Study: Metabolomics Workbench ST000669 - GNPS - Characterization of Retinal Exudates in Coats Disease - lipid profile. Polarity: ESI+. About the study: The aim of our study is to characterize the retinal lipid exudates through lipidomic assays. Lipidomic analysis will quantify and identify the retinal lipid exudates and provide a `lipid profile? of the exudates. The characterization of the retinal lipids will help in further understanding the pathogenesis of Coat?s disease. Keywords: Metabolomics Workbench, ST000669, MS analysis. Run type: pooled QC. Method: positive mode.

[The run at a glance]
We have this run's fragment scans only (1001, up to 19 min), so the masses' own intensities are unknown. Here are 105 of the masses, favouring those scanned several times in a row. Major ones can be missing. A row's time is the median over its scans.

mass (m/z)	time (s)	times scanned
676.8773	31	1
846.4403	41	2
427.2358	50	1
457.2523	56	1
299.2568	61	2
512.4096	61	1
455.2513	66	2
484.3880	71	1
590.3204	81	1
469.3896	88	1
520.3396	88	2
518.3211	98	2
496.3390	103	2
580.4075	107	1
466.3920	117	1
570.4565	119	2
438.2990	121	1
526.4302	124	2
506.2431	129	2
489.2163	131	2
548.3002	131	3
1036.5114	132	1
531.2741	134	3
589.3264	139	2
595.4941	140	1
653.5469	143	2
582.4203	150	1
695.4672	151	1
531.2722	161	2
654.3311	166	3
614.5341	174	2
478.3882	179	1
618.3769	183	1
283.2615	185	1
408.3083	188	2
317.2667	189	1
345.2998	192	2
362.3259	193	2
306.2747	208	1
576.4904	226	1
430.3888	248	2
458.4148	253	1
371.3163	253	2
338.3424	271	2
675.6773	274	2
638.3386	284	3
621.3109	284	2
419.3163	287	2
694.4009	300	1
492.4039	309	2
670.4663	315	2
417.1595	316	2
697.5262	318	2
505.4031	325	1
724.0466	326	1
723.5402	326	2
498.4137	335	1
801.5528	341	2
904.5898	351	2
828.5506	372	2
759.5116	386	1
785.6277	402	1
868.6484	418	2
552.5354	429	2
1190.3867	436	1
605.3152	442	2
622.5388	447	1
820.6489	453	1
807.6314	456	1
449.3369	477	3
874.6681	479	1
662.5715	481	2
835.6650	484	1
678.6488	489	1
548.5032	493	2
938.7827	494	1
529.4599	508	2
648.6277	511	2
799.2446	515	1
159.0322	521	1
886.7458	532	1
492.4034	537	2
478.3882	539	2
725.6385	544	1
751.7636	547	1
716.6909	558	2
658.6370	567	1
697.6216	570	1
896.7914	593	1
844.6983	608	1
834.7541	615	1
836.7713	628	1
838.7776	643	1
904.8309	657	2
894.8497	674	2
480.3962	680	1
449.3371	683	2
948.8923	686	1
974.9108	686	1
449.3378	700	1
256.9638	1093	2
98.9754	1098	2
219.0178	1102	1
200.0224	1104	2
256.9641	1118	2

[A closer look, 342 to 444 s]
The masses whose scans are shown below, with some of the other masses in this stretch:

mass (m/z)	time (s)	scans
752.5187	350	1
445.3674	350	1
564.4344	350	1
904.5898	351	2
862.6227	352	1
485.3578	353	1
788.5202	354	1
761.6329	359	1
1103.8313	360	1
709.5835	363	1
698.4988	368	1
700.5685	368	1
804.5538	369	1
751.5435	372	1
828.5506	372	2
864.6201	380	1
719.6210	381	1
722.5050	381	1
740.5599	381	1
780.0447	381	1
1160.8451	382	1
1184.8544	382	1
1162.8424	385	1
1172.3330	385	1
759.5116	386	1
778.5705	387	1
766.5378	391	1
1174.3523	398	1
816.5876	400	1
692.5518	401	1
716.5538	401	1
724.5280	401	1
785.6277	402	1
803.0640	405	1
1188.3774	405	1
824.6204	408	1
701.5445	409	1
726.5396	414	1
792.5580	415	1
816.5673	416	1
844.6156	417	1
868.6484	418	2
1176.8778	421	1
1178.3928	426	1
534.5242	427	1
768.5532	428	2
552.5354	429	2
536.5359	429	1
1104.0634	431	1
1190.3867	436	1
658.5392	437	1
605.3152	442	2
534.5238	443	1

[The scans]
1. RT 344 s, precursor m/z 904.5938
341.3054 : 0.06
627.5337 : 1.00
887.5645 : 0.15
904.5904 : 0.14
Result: C47H87NO13P+; most likely C47H83O13P as [M+NH4]+. No structure assigned. (p = 0.99). Class: Glycerophospholipids.
Peak assignments: 341.3054 C21H41O3+; 627.5337 C41H71O4+; 887.5645 C47H84O13P+ loss of NH3; 904.5904 precursor

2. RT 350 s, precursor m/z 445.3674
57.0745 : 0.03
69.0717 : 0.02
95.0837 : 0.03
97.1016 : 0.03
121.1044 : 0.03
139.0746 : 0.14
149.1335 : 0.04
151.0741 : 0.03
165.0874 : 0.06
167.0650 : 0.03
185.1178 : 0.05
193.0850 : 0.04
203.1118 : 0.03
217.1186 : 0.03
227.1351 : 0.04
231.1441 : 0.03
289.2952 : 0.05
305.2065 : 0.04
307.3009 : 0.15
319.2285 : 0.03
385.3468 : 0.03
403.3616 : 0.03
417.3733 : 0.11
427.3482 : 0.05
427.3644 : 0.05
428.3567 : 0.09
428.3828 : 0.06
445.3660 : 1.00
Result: Composition C29H49O3+; not identified further. This scan alone may not settle the call.

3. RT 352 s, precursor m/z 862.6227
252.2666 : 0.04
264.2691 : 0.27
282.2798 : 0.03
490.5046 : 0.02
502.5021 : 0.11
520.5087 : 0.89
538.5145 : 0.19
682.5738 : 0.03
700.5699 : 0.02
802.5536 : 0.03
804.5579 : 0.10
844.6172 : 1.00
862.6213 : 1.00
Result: Tentatively the lipid Hex2Cer 34:1;O2 (C46H87NO13, [M+H]+). (p = 0.67).
Peak assignments: 264.2691 C18H34N+; 520.5087 C34H66NO2+; 804.5579 C43H80O13+•; 844.6172 C46H86NO12+ loss of H2O; 862.6213 precursor

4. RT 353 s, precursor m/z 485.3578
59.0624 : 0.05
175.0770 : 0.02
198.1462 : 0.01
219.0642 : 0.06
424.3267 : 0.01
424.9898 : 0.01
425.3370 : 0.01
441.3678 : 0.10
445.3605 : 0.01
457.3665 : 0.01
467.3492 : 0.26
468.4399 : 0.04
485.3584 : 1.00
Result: Best ion formula, uncertain: C29H50NaO4+. (p = 0.71).
Ranked candidates for C29H50O4 [M+Na]+: Cc1c(C)c2c(c(C(O)O)c1O)CCC(C)(CCCC(C)CCCC(C)CCCC(C)C)O2, p=0.07; CC1=C(CCC(C)(O)CCCC(C)CCCC(C)CCCC(C)C)C(=O)C2(C)OC2(C)C1=O, p=0.03; Alpha-Tocospiro A, CC(=O)C1(O)C(C)=C(C)C(=O)C12CCC(C)(CCCC(C)CCCC(C)CCCC(C)C)O2, p=0.03; not listed, p=0.87
Peak assignments: 425.3370 C27H46NaO2+ loss of C2H4O2; 441.3678 C28H50NaO2+ loss of CO2; 467.3492 C29H48NaO3+ loss of H2O; 485.3584 precursor

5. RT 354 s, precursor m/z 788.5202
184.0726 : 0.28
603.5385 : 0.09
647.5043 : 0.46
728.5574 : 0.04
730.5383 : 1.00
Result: Formula only (level 4): ion C45H75NO8P+; adduct uncertain.
Peak assignments: 184.0726 C5H15NO4P+; 647.5043 C43H67O4+ loss of C2H8NO4P

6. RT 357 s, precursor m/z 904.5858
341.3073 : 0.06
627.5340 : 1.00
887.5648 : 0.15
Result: Fragments are those of a phosphatidylinositol. Mass fits PI 38:4, C47H83O13P, as [M+NH4]+. Sum composition; the individual chains are not resolved.
Peak assignments: 627.5340 C41H71O4+; 887.5648 C47H84O13P+ loss of NH3

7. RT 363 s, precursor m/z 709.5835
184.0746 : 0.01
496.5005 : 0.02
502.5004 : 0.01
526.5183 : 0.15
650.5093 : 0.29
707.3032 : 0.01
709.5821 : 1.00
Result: Mass differences fit C3H9N to 650.5093. Ranked ion formulas (unconfirmed): C38H82N2O7P+, score 0.12. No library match.

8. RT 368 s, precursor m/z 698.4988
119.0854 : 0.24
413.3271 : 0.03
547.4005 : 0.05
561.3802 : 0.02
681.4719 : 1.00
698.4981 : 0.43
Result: Best ion formula, uncertain: C42H68NO7+. (p = 0.58).
Ranked candidates for C42H64O7 [M+NH4]+: CCCCCCCCCCCCCCCCCC(=O)OCC(O)C1OC(c2ccc(C)c(C)c2)OC2COC(c3ccc(C)c(C)c3)OC21, p=0.14; not listed, p=0.86
Peak assignments: 119.0854 C9H11+; 547.4005 C33H55O6+ loss of C9H13NO; 681.4719 C42H65O7+ loss of NH3; 698.4981 precursor

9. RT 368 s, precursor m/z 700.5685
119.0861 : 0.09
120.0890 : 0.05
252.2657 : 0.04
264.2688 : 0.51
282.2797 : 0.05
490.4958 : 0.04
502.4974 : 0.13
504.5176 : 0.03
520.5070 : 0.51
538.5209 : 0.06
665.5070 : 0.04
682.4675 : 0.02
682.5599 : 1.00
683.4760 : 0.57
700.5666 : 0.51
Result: hexosylceramide; HexCer 18:1;O2/16:0; C40H77NO8; [M+H]+.
Peak assignments: 119.0861 C9H11+; 264.2688 C18H34N+; 282.2797 C18H36NO+; 502.4974 C34H64NO+ loss of C6H14O7; 520.5070 C34H66NO2+ loss of C6H12O6; 538.5209 C34H68NO3+ loss of C6H10O5; 682.5599 C40H76NO7+ loss of H2O; 700.5666 precursor

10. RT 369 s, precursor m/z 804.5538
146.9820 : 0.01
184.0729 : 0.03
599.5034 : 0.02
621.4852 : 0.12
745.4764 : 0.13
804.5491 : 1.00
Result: C44H80NNaO8P+; most likely C44H80NO8P as [M+Na]+. No structure assigned. (p = 0.74). Class: Glycerophospholipids.
Peak assignments: 146.9820 C2H5NaO4P+; 745.4764 C41H71NaO8P+ loss of C3H9N; 804.5491 precursor

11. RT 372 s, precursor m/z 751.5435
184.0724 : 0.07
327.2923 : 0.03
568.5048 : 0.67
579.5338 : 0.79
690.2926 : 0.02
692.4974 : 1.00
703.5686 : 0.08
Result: C40H80O10P+; most likely C40H79O10P as [M+H]+. No structure assigned. This scan alone may not settle the call. (p = 0.75).
Peak assignments: 579.5338 C37H71O4+ loss of C3H9O6P

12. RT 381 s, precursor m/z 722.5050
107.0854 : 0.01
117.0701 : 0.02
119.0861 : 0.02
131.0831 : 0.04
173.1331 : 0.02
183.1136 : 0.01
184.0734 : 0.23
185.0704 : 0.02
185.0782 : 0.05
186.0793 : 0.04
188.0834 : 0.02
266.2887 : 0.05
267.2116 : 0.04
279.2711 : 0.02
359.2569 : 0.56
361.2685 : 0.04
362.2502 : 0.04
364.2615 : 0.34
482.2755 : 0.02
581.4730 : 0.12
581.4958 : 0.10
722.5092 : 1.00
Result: Composition C41H73NO7P+; not identified further. (p = 1.00). Class: Glycerophospholipids.
Peak assignments: 184.0734 C5H15NO4P+; 267.2116 C20H27+; 359.2569 C23H35O3+; 581.4958 C39H65O3+ loss of C2H8NO4P; 722.5092 precursor

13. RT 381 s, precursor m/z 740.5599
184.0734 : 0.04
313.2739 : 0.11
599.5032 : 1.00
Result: Best ion formula, uncertain: C42H79NO7P+. This scan alone may not settle the call. (p = 0.70).
Peak assignments: 313.2739 C19H37O3+; 599.5032 C39H67O4+

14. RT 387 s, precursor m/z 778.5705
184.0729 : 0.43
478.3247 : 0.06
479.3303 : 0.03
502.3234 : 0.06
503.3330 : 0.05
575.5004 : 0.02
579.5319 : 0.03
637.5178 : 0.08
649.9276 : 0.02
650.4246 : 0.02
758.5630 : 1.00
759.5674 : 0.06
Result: Best ion formula, uncertain: C40H81N3O9P+. This ion alone may not settle the call.

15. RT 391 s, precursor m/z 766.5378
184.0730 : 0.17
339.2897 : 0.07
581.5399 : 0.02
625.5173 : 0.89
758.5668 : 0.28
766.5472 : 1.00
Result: The ion is best explained as C43H77NO8P+.
Peak assignments: 184.0730 C5H15NO4P+; 339.2897 C21H39O3+

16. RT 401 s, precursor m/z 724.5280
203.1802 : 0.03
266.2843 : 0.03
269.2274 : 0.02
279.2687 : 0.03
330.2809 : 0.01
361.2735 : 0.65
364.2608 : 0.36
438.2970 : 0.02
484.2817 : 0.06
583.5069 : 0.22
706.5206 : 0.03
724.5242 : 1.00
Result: Tentatively the lipid PE O-36:5 (C41H74NO7P, [M+H]+). (p = 0.59).
Peak assignments: 203.1802 C15H23+; 266.2843 C18H36N+; 279.2687 C19H35O+; 361.2735 C23H37O3+; 364.2608 C18H39NO4P+; 484.2817 C25H43NO6P+; 583.5069 C39H67O3+ loss of C2H8NO4P; 706.5206 C41H73NO6P+ loss of H2O; 724.5242 precursor

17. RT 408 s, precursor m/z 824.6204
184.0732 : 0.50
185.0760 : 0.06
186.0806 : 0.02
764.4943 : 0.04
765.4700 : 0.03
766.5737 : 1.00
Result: Best ion formula, uncertain: C47H87NO8P+.
Peak assignments: 184.0732 C5H15NO4P+; 766.5737 C44H81NO7P+ loss of C3H6O

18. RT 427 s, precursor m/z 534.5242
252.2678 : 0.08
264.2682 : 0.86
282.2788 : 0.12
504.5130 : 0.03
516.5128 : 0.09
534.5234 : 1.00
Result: Composition C35H68NO2+; not identified further. (p = 1.00).
Peak assignments: 252.2678 C17H34N+; 264.2682 C18H34N+; 282.2788 C18H36NO+; 516.5128 C35H66NO+ loss of H2O; 534.5234 precursor

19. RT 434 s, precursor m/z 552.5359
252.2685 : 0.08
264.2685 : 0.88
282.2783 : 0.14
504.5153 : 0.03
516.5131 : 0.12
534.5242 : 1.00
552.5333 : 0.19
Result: The fragments point to ceramide: Cer 18:1;O2/17:0, C35H69NO3, [M+H]+.
Peak assignments: 252.2685 C17H34N+; 264.2685 C18H34N+; 282.2783 C18H36NO+; 516.5131 C35H66NO+ loss of 2 H2O; 534.5242 C35H68NO2+ loss of H2O; 552.5333 precursor

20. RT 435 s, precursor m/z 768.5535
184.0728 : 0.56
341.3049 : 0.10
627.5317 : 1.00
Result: Composition C43H79NO8P+; not identified further. (p = 1.00). Class: Glycerophospholipids.
Peak assignments: 184.0728 C5H15NO4P+; 341.3049 C21H41O3+; 627.5317 C41H71O4+ loss of C2H8NO4P

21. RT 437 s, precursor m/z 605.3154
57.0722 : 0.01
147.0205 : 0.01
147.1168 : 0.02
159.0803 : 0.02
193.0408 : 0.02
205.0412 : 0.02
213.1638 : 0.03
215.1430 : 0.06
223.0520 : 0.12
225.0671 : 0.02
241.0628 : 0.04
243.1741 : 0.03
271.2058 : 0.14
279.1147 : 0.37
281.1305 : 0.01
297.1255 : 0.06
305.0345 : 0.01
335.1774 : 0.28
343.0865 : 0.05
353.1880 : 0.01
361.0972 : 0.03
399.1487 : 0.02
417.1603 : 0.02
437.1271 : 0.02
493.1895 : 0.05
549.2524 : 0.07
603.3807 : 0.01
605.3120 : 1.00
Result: Formula C33H50O6P2, ion [M+H]+. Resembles Bis (2,4-di-tert-butylphenyl) pentaerythritol diphosphite (CC(C)(C)c1ccc(OP2OCC3(CO2)COP(Oc2ccc(C(C)(C)C)cc2C(C)(C)C)OC3)c(C(C)(C)C)c1) but not peak for peak; possibly an isomer.
Peak assignments: 159.0803 C11H11O+; 213.1638 C16H21+; 215.1430 C15H19O+; 223.0520 C11H12O3P+; 243.1741 C17H23O+; 271.2058 C19H27O+; 279.1147 C15H20O3P+; 335.1774 C19H28O3P+; 605.3120 precursor

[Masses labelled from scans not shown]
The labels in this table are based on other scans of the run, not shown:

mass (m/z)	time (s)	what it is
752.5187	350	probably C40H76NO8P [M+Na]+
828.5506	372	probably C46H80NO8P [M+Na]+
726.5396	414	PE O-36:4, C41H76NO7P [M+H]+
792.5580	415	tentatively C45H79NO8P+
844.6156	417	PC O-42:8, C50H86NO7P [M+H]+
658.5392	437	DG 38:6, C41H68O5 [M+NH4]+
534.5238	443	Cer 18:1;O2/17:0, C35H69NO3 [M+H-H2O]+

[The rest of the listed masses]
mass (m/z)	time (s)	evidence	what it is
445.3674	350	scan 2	probably C29H49O3+
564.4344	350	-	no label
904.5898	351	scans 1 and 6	PI 38:4, C47H83O13P [M+NH4]+
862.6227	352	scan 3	tentatively Hex2Cer 34:1;O2, C46H87NO13 [M+H]+
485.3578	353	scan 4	tentatively C29H50NaO4+
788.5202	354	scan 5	C45H75NO8P+
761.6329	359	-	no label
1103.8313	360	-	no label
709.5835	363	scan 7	no label
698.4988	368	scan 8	tentatively C42H68NO7+
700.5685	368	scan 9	HexCer 18:1;O2/16:0, C40H77NO8 [M+H]+
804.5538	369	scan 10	probably C44H80NO8P [M+Na]+
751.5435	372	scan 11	probably C40H79O10P [M+H]+
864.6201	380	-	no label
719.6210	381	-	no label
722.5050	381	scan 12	C41H73NO7P+
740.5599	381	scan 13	tentatively C42H79NO7P+
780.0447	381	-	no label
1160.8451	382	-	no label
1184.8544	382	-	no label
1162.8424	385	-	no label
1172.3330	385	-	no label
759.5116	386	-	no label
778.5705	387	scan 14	tentatively C40H81N3O9P+
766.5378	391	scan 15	C43H77NO8P+
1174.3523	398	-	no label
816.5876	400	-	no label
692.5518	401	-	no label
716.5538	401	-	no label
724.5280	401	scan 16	tentatively PE O-36:5, C41H74NO7P [M+H]+
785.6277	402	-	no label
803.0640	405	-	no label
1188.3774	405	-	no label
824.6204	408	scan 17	tentatively C47H87NO8P+
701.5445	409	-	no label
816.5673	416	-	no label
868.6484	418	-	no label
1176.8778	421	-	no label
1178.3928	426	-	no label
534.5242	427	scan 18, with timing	probably [M+H-H2O]+ of the molecule that gives 552.5354 (Cer 18:1;O2/17:0)
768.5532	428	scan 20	C43H79NO8P+
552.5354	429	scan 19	Cer 18:1;O2/17:0, C35H69NO3 [M+H]+
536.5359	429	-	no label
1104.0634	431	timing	probably [2M+H]+ of the molecule that gives 552.5354 (Cer 18:1;O2/17:0)
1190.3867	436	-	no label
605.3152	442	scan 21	tentatively Bis (2,4-di-tert-butylphenyl) pentaerythritol diphosphite or an isomer, C33H50O6P2 [M+H]+, usually a lab contaminant

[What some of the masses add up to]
- At 429 s, 3 masses probably come from one molecule, Cer 18:1;O2/17:0 (C35H69NO3): 552.5354 [M+H]+, 534.5242 [M+H-H2O]+ and 1104.0634 [2M+H]+.